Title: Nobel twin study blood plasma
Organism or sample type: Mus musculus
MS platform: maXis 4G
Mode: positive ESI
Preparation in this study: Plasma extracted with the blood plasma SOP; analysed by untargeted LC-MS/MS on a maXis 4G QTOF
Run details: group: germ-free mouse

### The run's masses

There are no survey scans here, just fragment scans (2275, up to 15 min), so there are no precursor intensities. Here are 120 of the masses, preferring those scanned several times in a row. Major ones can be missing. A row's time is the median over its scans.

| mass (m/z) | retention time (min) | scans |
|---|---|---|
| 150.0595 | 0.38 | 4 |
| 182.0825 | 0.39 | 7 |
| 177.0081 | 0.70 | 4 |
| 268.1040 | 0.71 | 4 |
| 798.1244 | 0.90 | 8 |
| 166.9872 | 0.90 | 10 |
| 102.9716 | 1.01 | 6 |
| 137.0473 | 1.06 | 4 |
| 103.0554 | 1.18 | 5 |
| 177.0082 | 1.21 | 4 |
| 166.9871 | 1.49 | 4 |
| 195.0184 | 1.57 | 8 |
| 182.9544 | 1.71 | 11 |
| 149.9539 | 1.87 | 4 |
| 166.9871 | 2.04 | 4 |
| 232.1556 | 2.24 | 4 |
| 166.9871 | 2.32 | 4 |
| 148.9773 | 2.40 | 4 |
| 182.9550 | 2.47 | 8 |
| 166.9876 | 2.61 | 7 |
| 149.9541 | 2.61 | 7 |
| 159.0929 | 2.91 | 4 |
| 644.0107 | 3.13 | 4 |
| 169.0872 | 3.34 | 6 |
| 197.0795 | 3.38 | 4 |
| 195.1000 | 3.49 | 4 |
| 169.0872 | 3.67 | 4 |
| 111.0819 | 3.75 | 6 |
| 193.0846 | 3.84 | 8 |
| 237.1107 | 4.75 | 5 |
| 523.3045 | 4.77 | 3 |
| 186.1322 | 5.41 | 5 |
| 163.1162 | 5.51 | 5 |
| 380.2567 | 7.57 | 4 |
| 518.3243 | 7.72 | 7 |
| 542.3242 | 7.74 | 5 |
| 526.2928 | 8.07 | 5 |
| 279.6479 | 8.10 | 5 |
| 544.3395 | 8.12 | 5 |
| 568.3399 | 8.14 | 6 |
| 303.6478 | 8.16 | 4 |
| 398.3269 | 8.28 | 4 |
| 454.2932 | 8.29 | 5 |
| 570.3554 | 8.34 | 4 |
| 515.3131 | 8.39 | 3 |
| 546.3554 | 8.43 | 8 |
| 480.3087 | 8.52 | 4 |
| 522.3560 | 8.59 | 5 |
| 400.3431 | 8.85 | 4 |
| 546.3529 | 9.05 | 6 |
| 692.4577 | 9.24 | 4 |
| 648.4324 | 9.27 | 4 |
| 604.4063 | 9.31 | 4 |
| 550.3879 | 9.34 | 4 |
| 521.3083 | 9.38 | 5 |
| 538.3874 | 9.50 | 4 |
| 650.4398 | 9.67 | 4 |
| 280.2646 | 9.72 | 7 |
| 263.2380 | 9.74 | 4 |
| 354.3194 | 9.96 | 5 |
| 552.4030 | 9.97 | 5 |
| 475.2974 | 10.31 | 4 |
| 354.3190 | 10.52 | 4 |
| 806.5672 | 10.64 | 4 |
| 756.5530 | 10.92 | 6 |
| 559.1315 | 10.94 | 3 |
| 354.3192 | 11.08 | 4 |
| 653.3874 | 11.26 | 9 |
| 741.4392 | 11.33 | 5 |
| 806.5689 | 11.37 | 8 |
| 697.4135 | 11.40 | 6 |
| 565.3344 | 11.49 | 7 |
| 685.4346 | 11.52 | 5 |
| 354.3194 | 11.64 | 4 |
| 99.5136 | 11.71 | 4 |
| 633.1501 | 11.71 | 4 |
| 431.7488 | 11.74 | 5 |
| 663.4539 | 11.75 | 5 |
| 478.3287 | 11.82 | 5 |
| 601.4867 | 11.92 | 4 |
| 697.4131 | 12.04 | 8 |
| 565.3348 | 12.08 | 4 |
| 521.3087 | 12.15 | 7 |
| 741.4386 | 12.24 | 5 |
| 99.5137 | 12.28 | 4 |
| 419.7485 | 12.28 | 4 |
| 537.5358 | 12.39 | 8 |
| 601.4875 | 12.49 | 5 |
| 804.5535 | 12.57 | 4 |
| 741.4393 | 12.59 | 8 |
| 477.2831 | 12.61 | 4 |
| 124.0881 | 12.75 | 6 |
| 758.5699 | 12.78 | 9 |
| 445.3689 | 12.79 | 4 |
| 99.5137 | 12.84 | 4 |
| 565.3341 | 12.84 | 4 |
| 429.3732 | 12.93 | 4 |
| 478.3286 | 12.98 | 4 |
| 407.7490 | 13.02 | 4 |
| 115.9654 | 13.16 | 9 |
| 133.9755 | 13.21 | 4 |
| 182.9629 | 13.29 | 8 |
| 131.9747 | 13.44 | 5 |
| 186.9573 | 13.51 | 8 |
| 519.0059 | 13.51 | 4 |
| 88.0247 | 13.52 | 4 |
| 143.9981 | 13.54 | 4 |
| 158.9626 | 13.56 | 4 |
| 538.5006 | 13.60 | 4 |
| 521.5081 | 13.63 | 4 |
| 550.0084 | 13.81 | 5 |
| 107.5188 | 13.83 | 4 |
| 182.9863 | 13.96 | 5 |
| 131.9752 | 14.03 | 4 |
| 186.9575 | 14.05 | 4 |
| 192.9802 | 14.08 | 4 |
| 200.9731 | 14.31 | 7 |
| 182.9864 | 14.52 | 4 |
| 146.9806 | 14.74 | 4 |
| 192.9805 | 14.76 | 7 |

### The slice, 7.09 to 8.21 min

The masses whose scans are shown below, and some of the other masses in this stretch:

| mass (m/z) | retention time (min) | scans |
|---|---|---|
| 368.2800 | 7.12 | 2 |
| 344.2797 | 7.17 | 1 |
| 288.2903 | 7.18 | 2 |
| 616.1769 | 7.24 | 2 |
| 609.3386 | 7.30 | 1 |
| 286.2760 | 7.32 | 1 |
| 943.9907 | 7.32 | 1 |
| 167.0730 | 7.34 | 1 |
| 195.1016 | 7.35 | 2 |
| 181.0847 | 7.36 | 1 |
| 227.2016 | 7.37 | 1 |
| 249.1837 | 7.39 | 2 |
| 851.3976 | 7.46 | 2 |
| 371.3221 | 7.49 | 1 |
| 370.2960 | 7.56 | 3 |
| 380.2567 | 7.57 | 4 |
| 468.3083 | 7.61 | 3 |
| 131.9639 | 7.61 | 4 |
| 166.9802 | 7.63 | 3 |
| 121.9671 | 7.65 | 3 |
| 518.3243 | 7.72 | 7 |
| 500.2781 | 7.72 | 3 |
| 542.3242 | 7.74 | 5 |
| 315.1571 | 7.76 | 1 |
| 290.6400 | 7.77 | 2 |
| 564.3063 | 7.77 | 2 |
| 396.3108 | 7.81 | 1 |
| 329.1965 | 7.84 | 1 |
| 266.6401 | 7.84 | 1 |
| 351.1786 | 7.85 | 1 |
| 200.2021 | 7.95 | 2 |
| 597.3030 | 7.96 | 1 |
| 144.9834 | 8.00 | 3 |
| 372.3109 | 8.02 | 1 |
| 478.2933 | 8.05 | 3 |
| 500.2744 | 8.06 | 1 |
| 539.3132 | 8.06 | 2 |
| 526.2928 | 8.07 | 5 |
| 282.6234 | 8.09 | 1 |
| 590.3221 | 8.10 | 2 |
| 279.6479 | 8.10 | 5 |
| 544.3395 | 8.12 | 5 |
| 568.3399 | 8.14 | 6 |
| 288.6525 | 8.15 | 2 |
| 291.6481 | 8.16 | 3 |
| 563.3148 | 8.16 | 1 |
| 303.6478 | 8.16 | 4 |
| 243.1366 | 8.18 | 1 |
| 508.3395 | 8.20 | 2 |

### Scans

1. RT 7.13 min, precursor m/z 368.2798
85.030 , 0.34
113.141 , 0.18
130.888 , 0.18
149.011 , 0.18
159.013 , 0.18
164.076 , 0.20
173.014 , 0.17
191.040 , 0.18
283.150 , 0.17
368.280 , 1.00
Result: Best ion formula, uncertain: C21H38NO4+. Some main peaks are unassigned, so the spectrum may be mixed.

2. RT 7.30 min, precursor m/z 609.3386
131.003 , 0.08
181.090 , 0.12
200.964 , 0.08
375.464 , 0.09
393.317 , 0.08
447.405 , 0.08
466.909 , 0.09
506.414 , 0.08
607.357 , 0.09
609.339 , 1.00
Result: Best ion formula, uncertain: C34H50NaO8+. Another ion of the same compound would help confirm this.

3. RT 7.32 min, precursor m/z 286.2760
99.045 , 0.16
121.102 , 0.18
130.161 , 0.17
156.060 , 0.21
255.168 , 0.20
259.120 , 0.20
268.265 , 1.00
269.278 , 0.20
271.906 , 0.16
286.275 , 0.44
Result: Best ion formula, uncertain: C17H36NO2+. This scan alone may not settle the call. Some main peaks are unassigned, so the spectrum may be mixed.

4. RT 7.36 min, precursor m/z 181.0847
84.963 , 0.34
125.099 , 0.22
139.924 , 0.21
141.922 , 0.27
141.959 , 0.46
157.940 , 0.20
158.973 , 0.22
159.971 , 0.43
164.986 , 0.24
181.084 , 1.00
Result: Unassigned.

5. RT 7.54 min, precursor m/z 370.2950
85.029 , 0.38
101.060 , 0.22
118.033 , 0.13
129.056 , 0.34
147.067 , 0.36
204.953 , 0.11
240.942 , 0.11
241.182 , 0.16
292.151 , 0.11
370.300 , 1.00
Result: Unknown.

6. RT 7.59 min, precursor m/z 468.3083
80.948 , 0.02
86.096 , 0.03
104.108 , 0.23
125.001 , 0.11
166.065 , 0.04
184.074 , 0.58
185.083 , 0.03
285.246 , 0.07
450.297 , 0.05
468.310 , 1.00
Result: lysophosphatidylcholine; LPC 14:0; C22H46NO7P; [M+H]+. Branching and the place of the chain on the backbone are not determined.
Assigned peaks:
  86.096 = C5H12N+
  166.065 = C12H8N+
  184.074 = C5H15NO4P+
  285.246 = C20H31N+•
  450.297 = C22H45NO6P+ (H2O lost)
  468.310 = C22H47NO7P+ (precursor)

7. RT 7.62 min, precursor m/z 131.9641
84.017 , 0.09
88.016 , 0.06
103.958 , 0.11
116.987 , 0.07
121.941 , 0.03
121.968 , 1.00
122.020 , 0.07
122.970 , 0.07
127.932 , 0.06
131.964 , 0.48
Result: Likely inorganic or metal-containing ion. (p = 0.80)

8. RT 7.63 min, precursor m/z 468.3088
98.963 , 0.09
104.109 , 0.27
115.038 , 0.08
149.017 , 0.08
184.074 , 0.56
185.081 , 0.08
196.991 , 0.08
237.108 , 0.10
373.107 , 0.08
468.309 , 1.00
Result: Best ion formula, uncertain: C22H47NO7P+.

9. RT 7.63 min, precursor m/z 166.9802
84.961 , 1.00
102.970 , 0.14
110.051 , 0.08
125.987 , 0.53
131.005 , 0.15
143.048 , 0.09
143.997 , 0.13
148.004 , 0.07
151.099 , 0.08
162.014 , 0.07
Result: Likely iron adduct ion: FeC6H7O2+. (p = 0.90)

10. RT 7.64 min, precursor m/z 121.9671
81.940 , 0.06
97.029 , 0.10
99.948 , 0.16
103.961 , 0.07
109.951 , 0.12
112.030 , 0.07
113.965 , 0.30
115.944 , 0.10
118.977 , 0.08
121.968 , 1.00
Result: Likely inorganic or metal-containing ion. (p = 0.65)

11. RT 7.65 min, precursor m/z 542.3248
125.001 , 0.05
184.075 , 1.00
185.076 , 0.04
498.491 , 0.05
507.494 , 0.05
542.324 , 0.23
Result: A weak lead: LPC 20:5, C28H48NO7P, [M+H]+. This scan alone may not settle the call. (p = 0.54).
Assigned peaks:
  184.075 = C12H10NO+
  542.324 = C28H49NO7P+ (precursor)

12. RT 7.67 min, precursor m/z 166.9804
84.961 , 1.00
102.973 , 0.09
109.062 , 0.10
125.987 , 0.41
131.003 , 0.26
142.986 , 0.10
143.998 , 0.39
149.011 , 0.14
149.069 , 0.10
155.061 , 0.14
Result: Likely iron adduct ion: FeC6H7O2+. (p = 0.90)

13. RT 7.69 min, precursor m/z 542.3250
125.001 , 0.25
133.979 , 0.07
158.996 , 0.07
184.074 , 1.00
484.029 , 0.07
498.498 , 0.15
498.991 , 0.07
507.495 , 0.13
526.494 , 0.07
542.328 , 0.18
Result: A weak lead: LPC 20:5, C28H48NO7P, [M+H]+. (p = 0.58).
Assigned peaks:
  184.074 = C5H15NO4P+
  542.328 = C28H49NO7P+ (precursor)

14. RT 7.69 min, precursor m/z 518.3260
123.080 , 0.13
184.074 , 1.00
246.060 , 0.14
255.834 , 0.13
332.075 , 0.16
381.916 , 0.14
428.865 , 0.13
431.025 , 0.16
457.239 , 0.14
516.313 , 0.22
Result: Composition C26H49NO7P+; not identified further. This scan alone may not settle the call.

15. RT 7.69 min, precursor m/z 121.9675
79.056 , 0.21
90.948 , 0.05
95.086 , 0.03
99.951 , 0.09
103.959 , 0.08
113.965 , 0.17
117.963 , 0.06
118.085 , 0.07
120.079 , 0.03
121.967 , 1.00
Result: Likely inorganic or metal-containing ion. This scan alone may not settle the call. (p = 0.76)

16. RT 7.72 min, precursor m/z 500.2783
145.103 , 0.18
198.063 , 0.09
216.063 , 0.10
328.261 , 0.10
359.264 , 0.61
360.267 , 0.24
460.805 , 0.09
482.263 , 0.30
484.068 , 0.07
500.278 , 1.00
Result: Composition C25H43NO7P+; not identified further. This scan alone may not settle the call.

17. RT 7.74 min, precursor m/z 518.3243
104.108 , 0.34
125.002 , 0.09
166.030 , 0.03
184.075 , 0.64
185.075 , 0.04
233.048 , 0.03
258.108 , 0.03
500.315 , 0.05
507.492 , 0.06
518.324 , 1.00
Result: Composition C24H50NNaO7P+; not identified further. This scan alone may not settle the call. (p = 0.97).
Assigned peaks:
  104.108 = C5H14NO+
  184.075 = C12H10NO+
  518.324 = C24H50NNaO7P+ (precursor)

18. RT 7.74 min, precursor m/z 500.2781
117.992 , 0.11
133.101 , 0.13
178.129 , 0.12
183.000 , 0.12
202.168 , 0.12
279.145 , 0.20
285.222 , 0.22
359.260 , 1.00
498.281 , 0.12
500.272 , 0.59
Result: LPE 20:5, C25H42NO7P, [M+H]+; lysophosphatidylethanolamine by its class-specific fragments.
Assigned peaks:
  133.101 = C10H13+
  285.222 = C20H29O+
  500.272 = C25H43NO7P+ (precursor)

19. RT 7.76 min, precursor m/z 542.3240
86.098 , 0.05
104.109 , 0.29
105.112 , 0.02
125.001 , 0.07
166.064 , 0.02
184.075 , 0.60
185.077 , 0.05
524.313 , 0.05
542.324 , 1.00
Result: Composition C28H49NO7P+; not identified further. This scan alone may not settle the call.

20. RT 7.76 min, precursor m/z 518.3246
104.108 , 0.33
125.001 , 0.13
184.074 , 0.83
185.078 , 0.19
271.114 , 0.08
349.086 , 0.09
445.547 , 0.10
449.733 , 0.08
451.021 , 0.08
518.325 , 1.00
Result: Level 3: LPC 18:3 | C26H48NO7P | [M+H]+.
Assigned peaks:
  125.001 = C2H6O4P+
  184.074 = C5H15NO4P+
  518.325 = C26H49NO7P+ (precursor)

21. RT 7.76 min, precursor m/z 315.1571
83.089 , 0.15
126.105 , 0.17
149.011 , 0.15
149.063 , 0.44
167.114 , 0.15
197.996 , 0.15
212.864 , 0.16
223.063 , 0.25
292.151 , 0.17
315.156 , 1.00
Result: Best ion formula, uncertain: C17H24NaO4+. Another ion of the same compound would help confirm this. Some main peaks are unassigned, so the spectrum may be mixed.

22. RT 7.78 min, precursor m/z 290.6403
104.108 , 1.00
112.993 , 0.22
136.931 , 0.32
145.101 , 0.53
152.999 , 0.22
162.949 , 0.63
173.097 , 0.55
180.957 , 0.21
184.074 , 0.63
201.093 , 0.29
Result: No confident match or formula.

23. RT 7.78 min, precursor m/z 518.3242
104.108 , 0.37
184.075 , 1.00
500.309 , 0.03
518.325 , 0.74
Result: Likely formula C26H48NO7P ([M+H]+, ion C26H49NO7P+). (p = 0.86).
Assigned peaks:
  104.108 = C5H14NO+
  184.075 = C12H10NO+

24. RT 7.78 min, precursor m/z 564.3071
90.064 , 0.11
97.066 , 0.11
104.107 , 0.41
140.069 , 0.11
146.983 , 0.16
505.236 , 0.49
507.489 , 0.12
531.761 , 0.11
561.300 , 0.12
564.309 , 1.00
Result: Comes out with scan 11, and the two masses fit one molecule, C28H48NO7P, as [M+H]+ there and [M+Na]+ here. That would make the ion C28H48NNaO7P+.

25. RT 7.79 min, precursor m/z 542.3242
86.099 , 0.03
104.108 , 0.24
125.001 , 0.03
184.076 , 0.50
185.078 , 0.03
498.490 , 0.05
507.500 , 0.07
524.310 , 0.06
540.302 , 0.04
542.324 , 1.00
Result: A weak lead: LPC 20:5, C28H48NO7P, [M+H]+. This scan alone may not settle the call. (p = 0.54).
Assigned peaks:
  184.076 = C12H10NO+
  542.324 = C28H49NO7P+ (precursor)

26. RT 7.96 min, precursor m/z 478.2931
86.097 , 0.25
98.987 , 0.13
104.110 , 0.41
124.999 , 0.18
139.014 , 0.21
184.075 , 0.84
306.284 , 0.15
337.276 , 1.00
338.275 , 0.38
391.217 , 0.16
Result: Best ion formula, uncertain: C23H45NO7P+.

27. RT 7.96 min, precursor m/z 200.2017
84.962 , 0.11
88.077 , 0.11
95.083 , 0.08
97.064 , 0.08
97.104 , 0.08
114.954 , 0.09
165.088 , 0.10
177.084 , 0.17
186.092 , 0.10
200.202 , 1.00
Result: Best ion formula, uncertain: C12H26NO+. This scan alone may not settle the call.

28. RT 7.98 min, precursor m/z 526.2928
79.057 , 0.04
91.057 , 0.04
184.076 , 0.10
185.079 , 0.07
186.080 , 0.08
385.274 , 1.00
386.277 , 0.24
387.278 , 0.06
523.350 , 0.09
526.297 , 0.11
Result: Composition C27H45NO7P+; not identified further. This scan alone may not settle the call. (p = 0.94).
Assigned peaks:
  184.076 = C12H10NO+
  385.274 = C25H37O3+
  526.297 = C27H45NO7P+ (precursor)

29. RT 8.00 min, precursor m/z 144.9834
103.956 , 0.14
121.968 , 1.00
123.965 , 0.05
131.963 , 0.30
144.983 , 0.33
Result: Best ion formula, uncertain: C5H2N2NaS+. This spectrum alone may not be enough to confirm it. Some main peaks are unassigned, so the spectrum may be mixed.

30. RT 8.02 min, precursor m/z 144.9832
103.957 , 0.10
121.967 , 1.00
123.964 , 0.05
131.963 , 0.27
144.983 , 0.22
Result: Best ion formula, uncertain: C5H2N2NaS+. This spectrum alone may not be enough to confirm it. Some main peaks are unassigned, so the spectrum may be mixed.

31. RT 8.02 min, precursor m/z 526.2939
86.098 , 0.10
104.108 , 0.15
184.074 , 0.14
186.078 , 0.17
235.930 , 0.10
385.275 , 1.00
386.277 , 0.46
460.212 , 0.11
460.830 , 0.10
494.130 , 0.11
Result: Composition C27H45NO7P+; not identified further. This scan alone may not settle the call. (p = 0.98).
Assigned peaks:
  104.108 = C5H14NO+
  184.074 = C5H15NO4P+
  385.275 = C25H37O3+

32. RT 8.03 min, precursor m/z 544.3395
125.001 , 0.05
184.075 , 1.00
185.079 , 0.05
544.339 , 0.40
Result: A weak lead: LPC 20:4, C28H50NO7P, [M+H]+. (p = 0.53).
Assigned peaks:
  125.001 = C2H6O4P+
  184.075 = C12H10NO+
  544.339 = C28H51NO7P+ (precursor)

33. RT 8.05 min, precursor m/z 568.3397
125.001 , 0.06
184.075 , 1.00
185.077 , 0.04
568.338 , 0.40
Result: C30H50NO7P, seen as [M+H]+: LPC 22:6.
Assigned peaks:
  125.001 = C2H6O4P+
  184.075 = C12H10NO+
  568.338 = C30H51NO7P+ (precursor)

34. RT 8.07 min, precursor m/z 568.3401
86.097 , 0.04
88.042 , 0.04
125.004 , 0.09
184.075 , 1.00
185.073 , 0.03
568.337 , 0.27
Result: Likely the lipid LPC 22:6 (C30H50NO7P, [M+H]+). (p = 0.79).
Assigned peaks:
  184.075 = C12H10NO+
  568.337 = C30H51NO7P+ (precursor)

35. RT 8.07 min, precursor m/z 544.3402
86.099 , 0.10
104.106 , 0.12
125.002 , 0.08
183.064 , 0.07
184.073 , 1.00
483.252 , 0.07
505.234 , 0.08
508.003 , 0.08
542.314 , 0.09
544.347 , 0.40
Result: lysophosphatidylcholine; LPC 20:4; C28H50NO7P; [M+H]+.
Assigned peaks:
  104.106 = C5H14NO+
  183.064 = C9H11O4+
  184.073 = C5H15NO4P+

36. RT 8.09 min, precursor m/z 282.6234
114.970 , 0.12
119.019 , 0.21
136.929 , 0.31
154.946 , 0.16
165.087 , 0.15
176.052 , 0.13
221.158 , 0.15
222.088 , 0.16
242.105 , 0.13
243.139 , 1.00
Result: Unassigned.

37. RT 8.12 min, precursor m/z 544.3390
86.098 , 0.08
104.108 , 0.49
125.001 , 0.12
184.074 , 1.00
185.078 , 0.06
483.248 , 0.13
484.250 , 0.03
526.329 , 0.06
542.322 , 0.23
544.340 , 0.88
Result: Composition C26H52NNaO7P+; not identified further. This scan alone may not settle the call.

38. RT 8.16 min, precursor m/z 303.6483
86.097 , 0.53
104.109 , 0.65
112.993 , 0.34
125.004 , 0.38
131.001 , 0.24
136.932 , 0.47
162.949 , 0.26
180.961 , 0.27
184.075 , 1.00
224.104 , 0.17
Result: Unassigned.

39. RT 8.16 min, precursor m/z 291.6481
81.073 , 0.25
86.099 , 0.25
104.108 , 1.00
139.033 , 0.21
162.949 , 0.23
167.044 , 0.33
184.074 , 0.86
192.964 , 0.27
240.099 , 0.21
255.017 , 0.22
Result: No confident match or formula.

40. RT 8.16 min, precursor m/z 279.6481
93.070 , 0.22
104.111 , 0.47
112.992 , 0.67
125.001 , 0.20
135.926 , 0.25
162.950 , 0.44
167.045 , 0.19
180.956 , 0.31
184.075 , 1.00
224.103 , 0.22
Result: No confident match or formula.

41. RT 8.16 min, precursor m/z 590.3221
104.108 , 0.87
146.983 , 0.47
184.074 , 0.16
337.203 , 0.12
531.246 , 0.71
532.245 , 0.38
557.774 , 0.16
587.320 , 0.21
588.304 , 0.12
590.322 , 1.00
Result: Comes out with scan 33, and together they fit one molecule, C30H50NO7P, as [M+H]+ there and [M+Na]+ here. Likely the lipid LPC 22:6 (C30H50NO7P, [M+Na]+). (p = 0.75).
Assigned peaks:
  104.108 = C5H14NO+
  146.983 = C4H4O4P+
  184.074 = C5H15NO4P+
  531.246 = C27H41NaO7P+ (C3H9N lost)
  532.245 = C26H40NNaO7P+ (C4H10 lost)
  590.322 = C30H50NNaO7P+ (precursor)

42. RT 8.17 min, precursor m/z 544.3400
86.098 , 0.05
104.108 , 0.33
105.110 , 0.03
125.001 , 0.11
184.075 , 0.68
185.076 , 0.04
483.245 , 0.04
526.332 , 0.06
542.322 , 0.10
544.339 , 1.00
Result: Composition C26H52NNaO7P+; not identified further. This scan alone may not settle the call.

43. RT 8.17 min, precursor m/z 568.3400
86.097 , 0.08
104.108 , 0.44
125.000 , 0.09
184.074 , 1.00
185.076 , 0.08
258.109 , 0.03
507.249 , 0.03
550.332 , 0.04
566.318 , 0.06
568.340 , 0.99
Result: Likely the lipid LPC 22:6 (C30H50NO7P, [M+H]+). This scan alone may not settle the call. (p = 0.79).
Assigned peaks:
  86.097 = C5H12N+
  125.000 = C2H6O4P+
  184.074 = C5H15NO4P+
  568.340 = C30H51NO7P+ (precursor)

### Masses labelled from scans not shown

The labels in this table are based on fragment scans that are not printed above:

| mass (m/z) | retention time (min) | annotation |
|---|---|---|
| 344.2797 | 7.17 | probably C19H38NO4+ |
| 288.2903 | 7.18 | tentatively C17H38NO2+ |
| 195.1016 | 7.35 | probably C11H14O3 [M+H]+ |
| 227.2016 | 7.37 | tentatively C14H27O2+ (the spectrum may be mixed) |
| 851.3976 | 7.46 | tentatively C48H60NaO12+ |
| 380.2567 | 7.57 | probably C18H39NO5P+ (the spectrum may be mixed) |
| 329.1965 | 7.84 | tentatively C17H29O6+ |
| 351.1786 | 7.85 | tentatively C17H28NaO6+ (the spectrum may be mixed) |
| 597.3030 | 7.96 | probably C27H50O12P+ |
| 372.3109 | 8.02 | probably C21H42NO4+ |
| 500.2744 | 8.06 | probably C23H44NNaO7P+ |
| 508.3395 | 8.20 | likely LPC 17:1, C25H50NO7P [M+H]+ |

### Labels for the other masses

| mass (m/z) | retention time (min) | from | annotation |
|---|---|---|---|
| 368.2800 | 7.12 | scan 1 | tentatively C21H38NO4+ (the spectrum may be mixed) |
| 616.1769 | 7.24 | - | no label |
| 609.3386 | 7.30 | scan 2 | tentatively C34H50NaO8+ |
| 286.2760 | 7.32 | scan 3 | tentatively C17H36NO2+ (the spectrum may be mixed) |
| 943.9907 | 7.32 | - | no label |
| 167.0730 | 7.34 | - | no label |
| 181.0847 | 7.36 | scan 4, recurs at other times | no label (perhaps background, or a peak's tail) |
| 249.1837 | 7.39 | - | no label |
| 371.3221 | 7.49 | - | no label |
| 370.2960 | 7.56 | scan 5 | no label |
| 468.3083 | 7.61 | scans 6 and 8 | LPC 14:0, C22H46NO7P [M+H]+ |
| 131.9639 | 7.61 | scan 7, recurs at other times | probably an inorganic or metal-containing ion (perhaps background, or a peak's tail) |
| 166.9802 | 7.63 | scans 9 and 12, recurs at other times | probably an iron adduct ion (perhaps background, or a peak's tail) |
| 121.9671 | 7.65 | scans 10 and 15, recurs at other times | probably an inorganic or metal-containing ion (perhaps background, or a peak's tail) |
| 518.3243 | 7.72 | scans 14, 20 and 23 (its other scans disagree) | LPC 18:3, C26H48NO7P [M+H]+ |
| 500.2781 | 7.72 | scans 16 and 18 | LPE 20:5, C25H42NO7P [M+H]+ |
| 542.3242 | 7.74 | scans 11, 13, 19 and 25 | tentatively LPC 20:5, C28H48NO7P [M+H]+ |
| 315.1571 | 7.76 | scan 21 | tentatively C17H24NaO4+ (the spectrum may be mixed) |
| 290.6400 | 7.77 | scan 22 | no label |
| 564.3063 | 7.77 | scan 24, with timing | probably [M+Na]+ of the molecule that gives 542.3242 (tentatively LPC 20:5) |
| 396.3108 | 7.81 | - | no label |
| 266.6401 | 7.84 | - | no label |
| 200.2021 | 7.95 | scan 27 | tentatively C12H26NO+ |
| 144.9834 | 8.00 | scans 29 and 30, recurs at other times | tentatively C5H2N2NaS+ (the spectrum may be mixed) (perhaps background, or a peak's tail) |
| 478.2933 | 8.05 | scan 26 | tentatively C23H45NO7P+ |
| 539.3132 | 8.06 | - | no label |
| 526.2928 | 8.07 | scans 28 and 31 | probably C27H45NO7P+ |
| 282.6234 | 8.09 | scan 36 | no label |
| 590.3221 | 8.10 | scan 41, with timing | probably [M+Na]+ of the molecule that gives 568.3399 (putatively LPC 22:6) |
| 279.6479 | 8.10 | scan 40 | no label |
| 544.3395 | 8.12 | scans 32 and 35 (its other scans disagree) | LPC 20:4, C28H50NO7P [M+H]+ |
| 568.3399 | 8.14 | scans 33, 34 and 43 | putatively LPC 22:6, C30H50NO7P [M+H]+ |
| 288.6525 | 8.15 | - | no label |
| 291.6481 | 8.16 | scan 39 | no label |
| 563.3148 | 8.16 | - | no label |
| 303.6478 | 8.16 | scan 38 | no label |
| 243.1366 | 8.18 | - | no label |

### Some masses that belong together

- At 7.74 min, 2 masses probably come from one molecule, tentatively LPC 20:5 (C28H48NO7P): 542.3242 [M+H]+ and 564.3063 [M+Na]+.
- At 8.14 min, 2 masses probably come from one molecule, putatively LPC 22:6 (C30H50NO7P): 568.3399 [M+H]+ and 590.3221 [M+Na]+.